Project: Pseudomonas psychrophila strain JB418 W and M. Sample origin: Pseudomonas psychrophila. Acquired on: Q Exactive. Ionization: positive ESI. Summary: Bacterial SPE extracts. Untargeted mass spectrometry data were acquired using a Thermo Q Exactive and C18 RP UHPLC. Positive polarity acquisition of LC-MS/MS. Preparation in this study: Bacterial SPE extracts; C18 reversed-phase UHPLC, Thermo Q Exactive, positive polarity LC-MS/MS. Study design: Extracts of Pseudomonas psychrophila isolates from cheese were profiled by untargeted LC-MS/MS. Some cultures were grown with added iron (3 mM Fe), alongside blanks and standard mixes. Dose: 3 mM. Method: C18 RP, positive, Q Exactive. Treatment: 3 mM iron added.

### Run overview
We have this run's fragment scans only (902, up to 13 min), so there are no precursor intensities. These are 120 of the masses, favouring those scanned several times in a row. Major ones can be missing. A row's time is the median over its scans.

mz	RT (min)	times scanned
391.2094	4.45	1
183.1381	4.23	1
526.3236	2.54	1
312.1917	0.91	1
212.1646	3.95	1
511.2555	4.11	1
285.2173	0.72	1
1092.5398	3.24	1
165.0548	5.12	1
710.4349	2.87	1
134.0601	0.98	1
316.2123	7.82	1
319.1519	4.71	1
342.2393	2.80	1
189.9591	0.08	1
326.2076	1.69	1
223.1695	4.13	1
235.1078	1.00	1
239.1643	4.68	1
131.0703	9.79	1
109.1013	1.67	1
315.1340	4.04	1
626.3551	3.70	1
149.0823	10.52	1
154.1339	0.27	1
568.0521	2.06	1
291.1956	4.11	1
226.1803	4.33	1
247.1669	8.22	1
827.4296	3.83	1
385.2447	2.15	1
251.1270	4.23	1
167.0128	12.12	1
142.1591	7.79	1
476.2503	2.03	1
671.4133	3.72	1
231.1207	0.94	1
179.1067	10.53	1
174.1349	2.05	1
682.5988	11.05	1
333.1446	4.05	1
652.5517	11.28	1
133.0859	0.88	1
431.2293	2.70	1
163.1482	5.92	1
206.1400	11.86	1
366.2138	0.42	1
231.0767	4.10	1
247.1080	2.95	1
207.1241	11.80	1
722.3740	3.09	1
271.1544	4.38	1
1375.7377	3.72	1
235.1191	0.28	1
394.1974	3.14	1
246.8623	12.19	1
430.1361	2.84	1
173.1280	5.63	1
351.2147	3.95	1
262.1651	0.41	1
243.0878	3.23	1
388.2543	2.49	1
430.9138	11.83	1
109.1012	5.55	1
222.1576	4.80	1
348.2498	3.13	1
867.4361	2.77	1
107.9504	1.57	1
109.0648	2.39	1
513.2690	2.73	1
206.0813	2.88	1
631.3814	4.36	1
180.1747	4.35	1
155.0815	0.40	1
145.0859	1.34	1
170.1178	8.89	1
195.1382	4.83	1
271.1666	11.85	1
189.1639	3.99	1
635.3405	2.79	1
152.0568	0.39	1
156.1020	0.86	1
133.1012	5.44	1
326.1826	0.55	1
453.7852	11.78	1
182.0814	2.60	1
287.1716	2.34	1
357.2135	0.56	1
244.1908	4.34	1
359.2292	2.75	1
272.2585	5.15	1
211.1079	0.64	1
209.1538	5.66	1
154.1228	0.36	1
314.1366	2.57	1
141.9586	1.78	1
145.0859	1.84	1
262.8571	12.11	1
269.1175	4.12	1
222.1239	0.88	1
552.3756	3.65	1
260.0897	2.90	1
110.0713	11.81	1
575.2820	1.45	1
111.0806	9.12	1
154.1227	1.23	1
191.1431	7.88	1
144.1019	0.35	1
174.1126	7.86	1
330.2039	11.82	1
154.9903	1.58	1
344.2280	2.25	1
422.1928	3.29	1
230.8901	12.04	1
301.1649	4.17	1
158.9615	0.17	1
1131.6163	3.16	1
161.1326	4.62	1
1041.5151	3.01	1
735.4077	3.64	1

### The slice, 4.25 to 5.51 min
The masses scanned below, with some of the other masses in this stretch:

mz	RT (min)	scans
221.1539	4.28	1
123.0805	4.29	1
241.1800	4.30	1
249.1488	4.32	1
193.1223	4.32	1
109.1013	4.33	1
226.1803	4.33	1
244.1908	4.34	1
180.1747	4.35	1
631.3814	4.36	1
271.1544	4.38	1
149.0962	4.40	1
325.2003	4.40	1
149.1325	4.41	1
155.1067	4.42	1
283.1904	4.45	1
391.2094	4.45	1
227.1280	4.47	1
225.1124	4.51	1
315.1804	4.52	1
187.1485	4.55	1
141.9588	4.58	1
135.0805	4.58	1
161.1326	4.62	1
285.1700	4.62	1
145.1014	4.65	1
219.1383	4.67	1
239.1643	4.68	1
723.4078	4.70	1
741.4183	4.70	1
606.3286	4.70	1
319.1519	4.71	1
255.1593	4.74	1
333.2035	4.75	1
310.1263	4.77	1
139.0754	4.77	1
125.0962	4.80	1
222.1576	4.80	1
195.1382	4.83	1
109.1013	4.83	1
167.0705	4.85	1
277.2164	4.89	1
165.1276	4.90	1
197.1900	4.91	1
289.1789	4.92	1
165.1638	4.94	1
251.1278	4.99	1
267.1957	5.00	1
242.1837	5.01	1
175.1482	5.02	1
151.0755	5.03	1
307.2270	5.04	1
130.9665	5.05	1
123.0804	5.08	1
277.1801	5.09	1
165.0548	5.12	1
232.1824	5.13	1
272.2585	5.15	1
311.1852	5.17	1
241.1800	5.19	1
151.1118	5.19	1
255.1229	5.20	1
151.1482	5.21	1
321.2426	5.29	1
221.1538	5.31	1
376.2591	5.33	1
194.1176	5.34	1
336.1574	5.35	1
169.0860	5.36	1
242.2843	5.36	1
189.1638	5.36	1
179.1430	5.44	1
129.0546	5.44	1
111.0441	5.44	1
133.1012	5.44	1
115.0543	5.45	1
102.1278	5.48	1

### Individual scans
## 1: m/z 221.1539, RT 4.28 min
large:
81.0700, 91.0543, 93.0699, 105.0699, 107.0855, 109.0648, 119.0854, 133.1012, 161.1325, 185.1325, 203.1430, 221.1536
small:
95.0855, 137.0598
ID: The ion is C14H21O2+. Estimated probability 1.00.
Peak formulas, by exact mass:
  81.0700: C6H9+
  91.0543: C7H7+
  93.0699: C7H9+
  95.0855: C7H11+
  105.0699: C8H9+
  107.0855: C8H11+
  109.0648: C7H9O+
  119.0854: C9H11+
  133.1012: C10H13+ (C4H8O2 lost)
  137.0598: C8H9O2+ (C6H12 lost)
  161.1325: C12H17+ (C2H4O2 lost)
  185.1325: C14H17+ (2 H2O lost)
  203.1430: C14H19O+ (H2O lost)
  221.1536: C14H21O2+ (precursor)

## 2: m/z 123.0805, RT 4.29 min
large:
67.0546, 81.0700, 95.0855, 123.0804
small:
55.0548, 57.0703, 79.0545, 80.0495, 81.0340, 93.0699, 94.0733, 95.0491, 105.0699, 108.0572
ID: The ion is C8H11O+. Estimated probability 1.00. Likely class: Phenols.
Peak formulas, by exact mass:
  55.0548: C4H7+ (C4H4O lost)
  57.0703: C4H9+ (C4H2O lost)
  67.0546: C5H7+ (C3H4O lost)
  79.0545: C6H7+ (C2H4O lost)
  81.0700: C6H9+ (C2H2O lost)
  93.0699: C7H9+ (CH2O lost)
  95.0491: C6H7O+ (C2H4 lost)
  95.0855: C7H11+ (CO lost)
  105.0699: C8H9+ (H2O lost)
  123.0804: C8H11O+ (precursor)

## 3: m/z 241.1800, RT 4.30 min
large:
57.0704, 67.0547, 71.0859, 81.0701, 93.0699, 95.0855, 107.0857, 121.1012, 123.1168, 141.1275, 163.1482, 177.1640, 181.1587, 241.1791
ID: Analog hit: 12-Hydroxy lauric acid | O=C(O)CCCCCCCCCCCO | [M+H-H2O]+ | delta +42.0106 | +C2H2O. Ion formula C14H25O3+. Treat the relationship as a lead only.
Peak formulas, by exact mass:
  57.0704: C4H9+
  67.0547: C5H7+
  71.0859: C5H11+
  81.0701: C6H9+
  93.0699: C7H9+
  95.0855: C7H11+
  107.0857: C8H11+
  121.1012: C9H13+
  123.1168: C9H15+
  141.1275: C9H17O+
  163.1482: C12H19+ (C2H6O3 lost)
  181.1587: C12H21O+ (C2H4O2 lost)
  241.1791: C14H25O3+ (precursor)

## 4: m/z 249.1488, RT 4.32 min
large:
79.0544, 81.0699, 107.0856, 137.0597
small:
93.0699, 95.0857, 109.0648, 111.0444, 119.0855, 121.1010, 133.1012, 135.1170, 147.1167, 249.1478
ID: Ion C15H21O3+, likely [M+H]+ of C15H20O3; structure open. Estimated probability 0.77.
Peak formulas, by exact mass:
  79.0544: C6H7+
  81.0699: C6H9+
  93.0699: C7H9+
  95.0857: C7H11+
  107.0856: C8H11+
  109.0648: C7H9O+
  111.0444: C6H7O2+
  119.0855: C9H11+
  121.1010: C9H13+
  133.1012: C10H13+
  135.1170: C10H15+
  137.0597: C8H9O2+
  147.1167: C11H15+
  249.1478: C15H21O3+ (precursor)

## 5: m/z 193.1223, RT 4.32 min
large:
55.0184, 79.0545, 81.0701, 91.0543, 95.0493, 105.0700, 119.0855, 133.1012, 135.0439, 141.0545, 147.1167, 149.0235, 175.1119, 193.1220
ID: The ion is C12H17O2+. Estimated probability 0.99.
Peak formulas, by exact mass:
  55.0184: C3H3O+
  79.0545: C6H7+
  81.0701: C6H9+
  91.0543: C7H7+
  95.0493: C6H7O+ (C6H10O lost)
  105.0700: C8H9+ (C4H8O2 lost)
  119.0855: C9H11+ (C3H6O2 lost)
  133.1012: C10H13+ (C2H4O2 lost)
  135.0439: C8H7O2+ (C4H10 lost)
  147.1167: C11H15+ (CH2O2 lost)
  175.1119: C12H15O+ (H2O lost)
  193.1220: C12H17O2+ (precursor)

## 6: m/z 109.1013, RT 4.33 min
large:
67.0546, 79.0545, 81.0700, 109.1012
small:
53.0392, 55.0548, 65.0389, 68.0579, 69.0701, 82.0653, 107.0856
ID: The ion is C8H13+. Estimated probability 1.00.
Peak formulas, by exact mass:
  55.0548: C4H7+ (C4H6 lost)
  67.0546: C5H7+ (C3H6 lost)
  69.0701: C5H9+ (C3H4 lost)
  79.0545: C6H7+ (C2H6 lost)
  81.0700: C6H9+ (C2H4 lost)
  109.1012: C8H13+ (precursor)

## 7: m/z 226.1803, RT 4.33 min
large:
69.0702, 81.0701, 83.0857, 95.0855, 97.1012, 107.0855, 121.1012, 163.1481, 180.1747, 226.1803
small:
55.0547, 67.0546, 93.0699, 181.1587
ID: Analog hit: FA 13:1;O2 | [M+H-H2O]+ | delta -0.9840 | +HN -O. Ion formula C13H24NO2+. Likely change: O replaced by NH (such as acid to amide). The link is tentative.
Peak formulas, by exact mass:
  55.0547: C4H7+
  67.0546: C5H7+
  69.0702: C5H9+
  81.0701: C6H9+
  83.0857: C6H11+
  93.0699: C7H9+
  95.0855: C7H11+
  97.1012: C7H13+
  107.0855: C8H11+
  121.1012: C9H13+
  163.1481: C12H19+ (CH5NO2 lost)
  180.1747: C12H22N+ (CH2O2 lost)
  181.1587: C12H21O+ (CH3NO lost)
  226.1803: C13H24NO2+ (precursor)

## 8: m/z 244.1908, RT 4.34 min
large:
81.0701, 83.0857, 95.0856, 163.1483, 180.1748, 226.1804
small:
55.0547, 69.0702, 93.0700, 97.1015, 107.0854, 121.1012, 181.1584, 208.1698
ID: Ion C13H26NO3+, likely [M+H]+ of C13H25NO3; structure open. Estimated probability 0.97. Likely class: Fatty Acyls.
Possible structures for C13H25NO3 [M+H]+ (probability):
  13-amino-13-oxotridecanoic acid, NC(=O)CCCCCCCCCCCC(=O)O (in silico) (21%)
  something else (79%)
Peak formulas, by exact mass:
  55.0547: C4H7+
  69.0702: C5H9+
  81.0701: C6H9+
  83.0857: C6H11+
  93.0700: C7H9+
  95.0856: C7H11+
  97.1015: C7H13+
  107.0854: C8H11+
  121.1012: C9H13+
  163.1483: C12H19+
  180.1748: C12H22N+ (CH2O2 + H2O lost)
  181.1584: C12H21O+ (CH5NO2 lost)
  208.1698: C13H22NO+ (2 H2O lost)
  226.1804: C13H24NO2+ (H2O lost)

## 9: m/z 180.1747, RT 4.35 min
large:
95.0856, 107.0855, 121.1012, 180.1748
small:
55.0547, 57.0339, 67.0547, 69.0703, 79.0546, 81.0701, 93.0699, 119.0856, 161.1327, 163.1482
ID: The ion is C12H22N+. Possibly formed in the source. Estimated probability 1.00.
Peak formulas, by exact mass:
  55.0547: C4H7+
  67.0547: C5H7+
  69.0703: C5H9+
  79.0546: C6H7+
  81.0701: C6H9+ (C6H13N lost)
  93.0699: C7H9+ (C5H13N lost)
  95.0856: C7H11+ (C5H11N lost)
  107.0855: C8H11+ (C4H11N lost)
  121.1012: C9H13+ (C3H9N lost)
  163.1482: C12H19+ (NH3 lost)
  180.1748: C12H22N+ (precursor)

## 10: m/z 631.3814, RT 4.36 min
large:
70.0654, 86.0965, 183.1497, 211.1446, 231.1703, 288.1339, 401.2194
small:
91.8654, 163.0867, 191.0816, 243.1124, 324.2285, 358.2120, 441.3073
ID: Small ions: 86.0965 C5H12N+, 70.0654 C4H8N+. Formula: undetermined. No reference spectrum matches.

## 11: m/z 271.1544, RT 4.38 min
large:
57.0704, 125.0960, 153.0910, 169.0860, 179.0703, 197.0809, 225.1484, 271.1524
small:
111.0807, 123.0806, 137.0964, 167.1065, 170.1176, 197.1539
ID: Ion C14H23O5+, likely [M+H]+ of C14H22O5; structure open. Estimated probability 0.86.
Peak formulas, by exact mass:
  57.0704: C4H9+
  111.0807: C7H11O+
  123.0806: C8H11O+
  125.0960: C8H13O+
  137.0964: C9H13O+
  153.0910: C9H13O2+
  167.1065: C10H15O2+
  169.0860: C9H13O3+
  197.0809: C10H13O4+ (C4H10O lost)
  197.1539: C12H21O2+ (C2H2O3 lost)
  225.1484: C13H21O3+ (CH2O2 lost)
  271.1524: C14H23O5+ (precursor)

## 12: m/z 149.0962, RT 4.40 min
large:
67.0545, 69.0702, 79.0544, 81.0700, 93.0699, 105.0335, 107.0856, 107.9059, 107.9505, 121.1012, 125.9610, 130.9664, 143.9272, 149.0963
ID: The ion is C10H13O+. Estimated probability 1.00.
Peak formulas, by exact mass:
  67.0545: C5H7+ (C5H6O lost)
  69.0702: C5H9+ (C5H4O lost)
  79.0544: C6H7+ (C4H6O lost)
  81.0700: C6H9+ (C4H4O lost)
  93.0699: C7H9+ (C3H4O lost)
  105.0335: C7H5O+ (C3H8 lost)
  107.0856: C8H11+ (C2H2O lost)
  121.1012: C9H13+ (CO lost)
  149.0963: C10H13O+ (precursor)

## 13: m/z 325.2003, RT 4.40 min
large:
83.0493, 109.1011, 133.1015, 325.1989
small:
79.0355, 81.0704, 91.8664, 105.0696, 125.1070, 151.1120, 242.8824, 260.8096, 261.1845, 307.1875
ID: Neutral losses: CH2O2 + H2O to 261.1845. Tentative formulas, best first: C18H29O5+, score 0.84. The first would be C18H28O5 as [M+H]+. Under C18H29O5+: assigned product ions: 261.1845 C17H25O2+, 151.1120 C10H15O+, 133.1015 C10H13+, 109.1011 C8H13+, 105.0696 C8H9+, 83.0493 C5H7O+, 81.0704 C6H9+. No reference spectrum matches.

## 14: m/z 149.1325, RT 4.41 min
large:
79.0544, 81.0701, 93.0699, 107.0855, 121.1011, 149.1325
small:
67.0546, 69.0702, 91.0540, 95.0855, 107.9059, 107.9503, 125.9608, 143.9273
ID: The ion is C11H17+. Estimated probability 1.00.
Peak formulas, by exact mass:
  67.0546: C5H7+ (C6H10 lost)
  69.0702: C5H9+ (C6H8 lost)
  79.0544: C6H7+ (C5H10 lost)
  81.0701: C6H9+ (C5H8 lost)
  91.0540: C7H7+ (C4H10 lost)
  93.0699: C7H9+ (C4H8 lost)
  95.0855: C7H11+ (C4H6 lost)
  107.0855: C8H11+ (C3H6 lost)
  121.1011: C9H13+ (C2H4 lost)
  149.1325: C11H17+ (precursor)

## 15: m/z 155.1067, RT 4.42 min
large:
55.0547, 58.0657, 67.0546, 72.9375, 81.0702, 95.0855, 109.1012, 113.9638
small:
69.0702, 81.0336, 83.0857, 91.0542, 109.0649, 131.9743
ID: Ion C9H15O2+, likely [M+H]+ of C9H14O2; structure open. Estimated probability 0.72.
Peak formulas, by exact mass:
  55.0547: C4H7+
  67.0546: C5H7+ (C4H8O2 lost)
  69.0702: C5H9+ (C4H6O2 lost)
  81.0336: C5H5O+ (C4H10O lost)
  81.0702: C6H9+ (C3H6O2 lost)
  83.0857: C6H11+ (C3H4O2 lost)
  91.0542: C7H7+
  95.0855: C7H11+ (C2H4O2 lost)
  109.0649: C7H9O+ (C2H6O lost)
  109.1012: C8H13+ (CH2O2 lost)

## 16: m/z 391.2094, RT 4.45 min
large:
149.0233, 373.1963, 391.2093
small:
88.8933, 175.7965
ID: Ion C20H32NaO6+, likely [M+Na]+ of C20H32O6; structure open.

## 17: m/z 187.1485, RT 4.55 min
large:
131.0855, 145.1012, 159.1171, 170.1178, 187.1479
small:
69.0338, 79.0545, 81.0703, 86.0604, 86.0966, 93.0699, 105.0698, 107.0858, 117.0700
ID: Neutral losses: C2H4 to 159.1171, C3H6 to 145.1012, C4H8 to 131.0855. Small ions: 159.1171 C12H15+, 145.1012 C11H13+, 131.0855 C10H11+, 117.0700 C9H9+, 107.0858 C8H11+, 105.0698 C8H9+, 93.0699 C7H9+, 81.0703 C6H9+, 79.0545 C6H7+. Formula: undetermined. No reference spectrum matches.

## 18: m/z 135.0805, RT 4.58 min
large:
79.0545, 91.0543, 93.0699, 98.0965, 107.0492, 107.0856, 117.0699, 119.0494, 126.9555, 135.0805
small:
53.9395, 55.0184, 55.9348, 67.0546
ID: The ion is C9H11O+. Estimated probability 1.00.
Peak formulas, by exact mass:
  55.0184: C3H3O+ (C6H8 lost)
  67.0546: C5H7+ (C4H4O lost)
  79.0545: C6H7+ (C3H4O lost)
  91.0543: C7H7+ (C2H4O lost)
  93.0699: C7H9+ (C2H2O lost)
  107.0492: C7H7O+ (C2H4 lost)
  107.0856: C8H11+ (CO lost)
  117.0699: C9H9+ (H2O lost)
  119.0494: C8H7O+ (CH4 lost)
  135.0805: C9H11O+ (precursor)

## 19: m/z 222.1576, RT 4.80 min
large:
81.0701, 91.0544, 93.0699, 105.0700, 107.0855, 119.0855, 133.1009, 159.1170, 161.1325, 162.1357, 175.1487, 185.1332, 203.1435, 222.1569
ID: Small ions: 81.0701 C6H9+. Formula: undetermined. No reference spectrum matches.

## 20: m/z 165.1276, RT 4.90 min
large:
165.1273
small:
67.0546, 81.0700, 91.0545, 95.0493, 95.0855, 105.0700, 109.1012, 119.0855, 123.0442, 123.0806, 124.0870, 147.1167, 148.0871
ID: Ion C11H17O+, likely [M+H]+ of C11H16O; structure open. Estimated probability 0.82.
Peak formulas, by exact mass:
  67.0546: C5H7+ (C6H10O lost)
  81.0700: C6H9+ (C5H8O lost)
  91.0545: C7H7+ (C4H10O lost)
  95.0493: C6H7O+ (C5H10 lost)
  95.0855: C7H11+ (C4H6O lost)
  105.0700: C8H9+ (C3H8O lost)
  109.1012: C8H13+ (C3H4O lost)
  119.0855: C9H11+ (C2H6O lost)
  123.0806: C8H11O+ (C3H6 lost)
  147.1167: C11H15+ (H2O lost)
  165.1273: C11H17O+ (precursor)

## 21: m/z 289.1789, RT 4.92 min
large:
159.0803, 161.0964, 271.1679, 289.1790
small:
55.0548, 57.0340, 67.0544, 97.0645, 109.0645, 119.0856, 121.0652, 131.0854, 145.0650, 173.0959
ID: Neutral losses: H2O to 271.1679. Small ions: 173.0959 C12H13O+, 131.0854 C10H11+, 121.0652 C8H9O+, 119.0856 C9H11+, 109.0645 C7H9O+, 97.0645 C6H9O+, 67.0544 C5H7+, 57.0340 C3H5O+. Formula: undetermined. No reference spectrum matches.

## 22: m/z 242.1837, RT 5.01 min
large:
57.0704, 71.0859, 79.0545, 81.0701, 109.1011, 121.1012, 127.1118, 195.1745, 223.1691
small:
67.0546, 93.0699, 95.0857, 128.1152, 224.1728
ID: Small ions: 71.0859 C5H11+. Formula: undetermined. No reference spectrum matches.

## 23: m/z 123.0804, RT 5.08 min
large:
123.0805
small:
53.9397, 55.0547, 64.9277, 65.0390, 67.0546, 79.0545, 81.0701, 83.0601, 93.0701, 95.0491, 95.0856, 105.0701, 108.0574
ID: The ion is C8H11O+. Estimated probability 1.00.
Peak formulas, by exact mass:
  55.0547: C4H7+ (C4H4O lost)
  65.0390: C5H5+ (C3H6O lost)
  67.0546: C5H7+ (C3H4O lost)
  79.0545: C6H7+ (C2H4O lost)
  81.0701: C6H9+ (C2H2O lost)
  93.0701: C7H9+ (CH2O lost)
  95.0491: C6H7O+ (C2H4 lost)
  95.0856: C7H11+ (CO lost)
  105.0701: C8H9+ (H2O lost)
  123.0805: C8H11O+ (precursor)

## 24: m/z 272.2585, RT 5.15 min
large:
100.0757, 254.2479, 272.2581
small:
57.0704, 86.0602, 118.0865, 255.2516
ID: Ion C16H34NO2+, likely [M+H]+ of C16H33NO2; structure open. Estimated probability 0.81.
Possible structures for C16H33NO2 [M+H]+ (probability):
  CCCCCCCCCCCCN1CCOC(O)C1 (in silico) (11%)
  something else (89%)
Peak formulas, by exact mass:
  86.0602: C4H8NO+
  100.0757: C5H10NO+
  254.2479: C16H32NO+ (H2O lost)
  272.2581: C16H34NO2+ (precursor)

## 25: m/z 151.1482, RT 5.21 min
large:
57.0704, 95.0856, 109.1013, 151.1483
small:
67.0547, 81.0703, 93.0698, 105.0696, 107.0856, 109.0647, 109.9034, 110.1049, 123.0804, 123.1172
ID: The ion is C11H19+. Estimated probability 1.00.
Peak formulas, by exact mass:
  57.0704: C4H9+ (C7H10 lost)
  67.0547: C5H7+ (C6H12 lost)
  81.0703: C6H9+ (C5H10 lost)
  95.0856: C7H11+ (C4H8 lost)
  107.0856: C8H11+ (C3H8 lost)
  109.1013: C8H13+ (C3H6 lost)
  123.1172: C9H15+ (C2H4 lost)
  151.1483: C11H19+ (precursor)

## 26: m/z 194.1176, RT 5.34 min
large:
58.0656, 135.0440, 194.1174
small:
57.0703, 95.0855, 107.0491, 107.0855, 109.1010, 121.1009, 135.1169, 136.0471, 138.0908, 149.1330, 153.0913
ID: The ion is C11H16NO2+. Estimated probability 1.00.
Peak formulas, by exact mass:
  58.0656: C3H8N+
  107.0491: C7H7O+ (C4H9NO lost)
  109.1010: C8H13+ (C3H3NO2 lost)
  121.1009: C9H13+ (C2H3NO2 lost)
  135.0440: C8H7O2+ (C3H9N lost)
  135.1169: C10H15+ (CHNO2 lost)
  194.1174: C11H16NO2+ (precursor)

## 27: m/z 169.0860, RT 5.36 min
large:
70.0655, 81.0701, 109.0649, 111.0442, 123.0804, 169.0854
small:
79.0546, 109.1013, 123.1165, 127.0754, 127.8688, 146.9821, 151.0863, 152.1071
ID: Formula C9H12O3 ([M+H]+), rings plus double bonds: 4. No structure assigned.
Peak formulas, by exact mass:
  79.0546: C6H7+ (C3H6O3 lost)
  81.0701: C6H9+ (C3H4O3 lost)
  109.0649: C7H9O+ (C2H4O2 lost)
  111.0442: C6H7O2+ (C3H6O lost)
  123.0804: C8H11O+ (CH2O2 lost)
  127.0754: C7H11O2+ (C2H2O lost)
  169.0854: C9H13O3+ (precursor)

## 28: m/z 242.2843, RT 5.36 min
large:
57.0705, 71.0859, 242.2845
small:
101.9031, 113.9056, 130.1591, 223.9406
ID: The ion is C16H36N+. Estimated probability 1.00. Likely class: Organonitrogen compounds.
Peak formulas, by exact mass:
  57.0705: C4H9+
  71.0859: C5H11+
  130.1591: C8H20N+
  242.2845: C16H36N+ (precursor)

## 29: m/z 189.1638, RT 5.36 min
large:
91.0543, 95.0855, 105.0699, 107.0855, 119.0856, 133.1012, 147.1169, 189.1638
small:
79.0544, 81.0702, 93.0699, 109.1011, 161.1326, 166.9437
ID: The ion is C14H21+. Estimated probability 1.00.
Possible structures for C14H22O [M+H-H2O]+ (probability):
  C=C(C)C1CCC2(C)CCC(O)C=C2C1 (9%)
  CC1(O)CCC2C=CCC3C(C21)C3(C)C (in silico) (3%)
  CC1=CC2(C=CC(C)O2)C(C(C)C)CC1 (3%)
  something else (85%)
Peak formulas, by exact mass:
  79.0544: C6H7+
  81.0702: C6H9+
  91.0543: C7H7+ (C7H14 lost)
  93.0699: C7H9+ (C7H12 lost)
  95.0855: C7H11+ (C7H10 lost)
  105.0699: C8H9+ (C6H12 lost)
  107.0855: C8H11+ (C6H10 lost)
  109.1011: C8H13+ (C6H8 lost)
  119.0856: C9H11+ (C5H10 lost)
  133.1012: C10H13+ (C4H8 lost)
  147.1169: C11H15+ (C3H6 lost)
  161.1326: C12H17+ (C2H4 lost)
  189.1638: C14H21+ (precursor)

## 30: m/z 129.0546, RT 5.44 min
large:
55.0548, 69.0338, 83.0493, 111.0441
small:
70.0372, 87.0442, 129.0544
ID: Ion C6H9O3+, likely [M+H]+ of C6H8O3; structure open. Estimated probability 0.96.
Possible structures for C6H8O3 [M+H]+ (probability):
  2-Acetylbutyrolactone, CC(=O)C1CCOC1=O (15%)
  5-acetyloxolan-2-one, CC(=O)C1CCC(=O)O1 (6%)
  3,3a,4,6a-tetrahydro-2H-furo[2,3-b]furan-5-one, O=C1CC2CCOC2O1 (6%)
  something else (73%)
Peak formulas, by exact mass:
  55.0548: C4H7+ (C2H2O3 lost)
  69.0338: C4H5O+ (C2H4O2 lost)
  83.0493: C5H7O+ (CH2O2 lost)
  111.0441: C6H7O2+ (H2O lost)
  129.0544: C6H9O3+ (precursor)

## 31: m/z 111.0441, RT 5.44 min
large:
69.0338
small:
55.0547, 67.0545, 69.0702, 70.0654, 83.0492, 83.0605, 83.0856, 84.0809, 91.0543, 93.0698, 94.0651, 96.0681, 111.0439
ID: Comes out with scan 30, and together they fit one molecule, C6H8O3, as [M+H]+ there and [M+H-H2O]+ here. Going by this scan only: Neutral losses: C2H2O to 69.0338. Small ions: 83.0492 C5H7O+, 69.0338 C4H5O+, 55.0547 C4H7+. Formula: undetermined. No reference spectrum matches.

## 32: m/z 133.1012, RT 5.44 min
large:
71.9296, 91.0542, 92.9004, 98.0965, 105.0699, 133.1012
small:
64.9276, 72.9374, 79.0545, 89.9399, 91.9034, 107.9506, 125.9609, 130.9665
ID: The ion is C10H13+. Estimated probability 1.00.
Peak formulas, by exact mass:
  79.0545: C6H7+ (C4H6 lost)
  91.0542: C7H7+ (C3H6 lost)
  105.0699: C8H9+ (C2H4 lost)
  133.1012: C10H13+ (precursor)

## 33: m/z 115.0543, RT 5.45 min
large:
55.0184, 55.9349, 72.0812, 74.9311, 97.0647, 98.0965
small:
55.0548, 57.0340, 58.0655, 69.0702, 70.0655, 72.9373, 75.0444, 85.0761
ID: Formula: undetermined. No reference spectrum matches.

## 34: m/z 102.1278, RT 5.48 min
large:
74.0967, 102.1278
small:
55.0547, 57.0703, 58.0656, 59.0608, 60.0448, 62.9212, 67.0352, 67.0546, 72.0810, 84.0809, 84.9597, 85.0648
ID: Likely Triethylamine, CCN(CC)CC (C6H15N, [M+H]+). Estimated probability 0.70. Likely class: Organonitrogen compounds.
Possible structures for C6H15N [M+H]+ (probability):
  Triethylamine, CCN(CC)CC (70%)
  something else (30%)
Peak formulas, by exact mass:
  55.0547: C4H7+
  57.0703: C4H9+ (C2H7N lost)
  58.0656: C3H8N+ (C3H8 lost)
  72.0810: C4H10N+ (C2H6 lost)
  74.0967: C4H12N+ (C2H4 lost)
  102.1278: C6H16N+ (precursor)

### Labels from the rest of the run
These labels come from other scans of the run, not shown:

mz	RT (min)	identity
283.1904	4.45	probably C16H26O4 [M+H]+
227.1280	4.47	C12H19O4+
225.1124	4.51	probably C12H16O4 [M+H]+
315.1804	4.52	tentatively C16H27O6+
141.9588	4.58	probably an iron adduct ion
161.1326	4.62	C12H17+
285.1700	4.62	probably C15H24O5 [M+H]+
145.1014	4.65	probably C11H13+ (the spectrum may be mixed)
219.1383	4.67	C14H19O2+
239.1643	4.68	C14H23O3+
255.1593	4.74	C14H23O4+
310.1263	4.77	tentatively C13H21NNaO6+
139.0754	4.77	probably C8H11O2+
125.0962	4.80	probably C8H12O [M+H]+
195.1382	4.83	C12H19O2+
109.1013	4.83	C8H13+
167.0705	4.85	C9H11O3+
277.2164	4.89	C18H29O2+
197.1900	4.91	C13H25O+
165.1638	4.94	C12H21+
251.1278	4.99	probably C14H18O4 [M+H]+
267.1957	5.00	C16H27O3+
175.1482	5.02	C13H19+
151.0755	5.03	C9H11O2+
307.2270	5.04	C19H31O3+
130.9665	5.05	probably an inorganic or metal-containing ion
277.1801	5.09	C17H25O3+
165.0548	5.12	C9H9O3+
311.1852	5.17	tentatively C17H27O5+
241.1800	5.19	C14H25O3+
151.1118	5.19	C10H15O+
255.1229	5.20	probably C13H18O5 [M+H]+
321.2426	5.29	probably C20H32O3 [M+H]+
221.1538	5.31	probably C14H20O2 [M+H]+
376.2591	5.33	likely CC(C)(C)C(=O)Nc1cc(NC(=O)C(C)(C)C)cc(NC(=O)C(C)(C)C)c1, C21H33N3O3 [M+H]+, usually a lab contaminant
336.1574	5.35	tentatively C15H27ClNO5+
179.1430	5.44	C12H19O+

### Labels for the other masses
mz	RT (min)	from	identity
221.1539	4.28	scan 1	C14H21O2+
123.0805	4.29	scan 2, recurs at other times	C8H11O+ (perhaps background, or a peak's tail)
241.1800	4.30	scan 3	C14H25O3+
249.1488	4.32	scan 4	probably C15H20O3 [M+H]+
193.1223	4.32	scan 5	C12H17O2+
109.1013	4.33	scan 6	C8H13+
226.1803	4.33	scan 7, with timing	probably [M+H-H2O]+ of the molecule that gives 244.1908 (C13H25NO3)
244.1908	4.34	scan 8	probably C13H25NO3 [M+H]+
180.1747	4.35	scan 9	C12H22N+
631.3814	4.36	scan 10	unknown
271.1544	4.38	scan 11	probably C14H22O5 [M+H]+
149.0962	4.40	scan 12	C10H13O+
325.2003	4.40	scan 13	unknown
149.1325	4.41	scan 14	C11H17+
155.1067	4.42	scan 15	probably C9H14O2 [M+H]+
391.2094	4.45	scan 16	probably C20H32O6 [M+Na]+
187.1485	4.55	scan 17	unknown
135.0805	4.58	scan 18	C9H11O+
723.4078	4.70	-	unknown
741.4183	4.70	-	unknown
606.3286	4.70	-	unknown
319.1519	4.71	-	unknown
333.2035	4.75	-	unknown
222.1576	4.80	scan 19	unknown
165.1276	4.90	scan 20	probably C11H16O [M+H]+
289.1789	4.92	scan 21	unknown
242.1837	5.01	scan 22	unknown
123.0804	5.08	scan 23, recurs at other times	C8H11O+ (perhaps background, or a peak's tail)
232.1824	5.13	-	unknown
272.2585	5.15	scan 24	probably C16H33NO2 [M+H]+
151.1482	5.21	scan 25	C11H19+
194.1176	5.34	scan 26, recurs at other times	C11H16NO2+ (perhaps background, or a peak's tail)
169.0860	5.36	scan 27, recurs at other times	probably C9H12O3 [M+H]+ (perhaps background, or a peak's tail)
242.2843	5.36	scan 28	C16H36N+
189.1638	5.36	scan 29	C14H21+
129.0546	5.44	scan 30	probably C6H8O3 [M+H]+
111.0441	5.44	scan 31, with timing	probably [M+H-H2O]+ of the molecule that gives 129.0546 (C6H8O3)
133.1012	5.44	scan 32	C10H13+
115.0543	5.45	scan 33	unknown
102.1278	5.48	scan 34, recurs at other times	likely Triethylamine, C6H15N [M+H]+, usually a lab contaminant (perhaps background, or a peak's tail)

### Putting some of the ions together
- At 4.34 min, 2 masses probably come from one molecule, C13H25NO3: 244.1908 [M+H]+ and 226.1803 [M+H-H2O]+.
- At 5.44 min, 2 masses probably come from one molecule, C6H8O3: 129.0546 [M+H]+ and 111.0441 [M+H-H2O]+.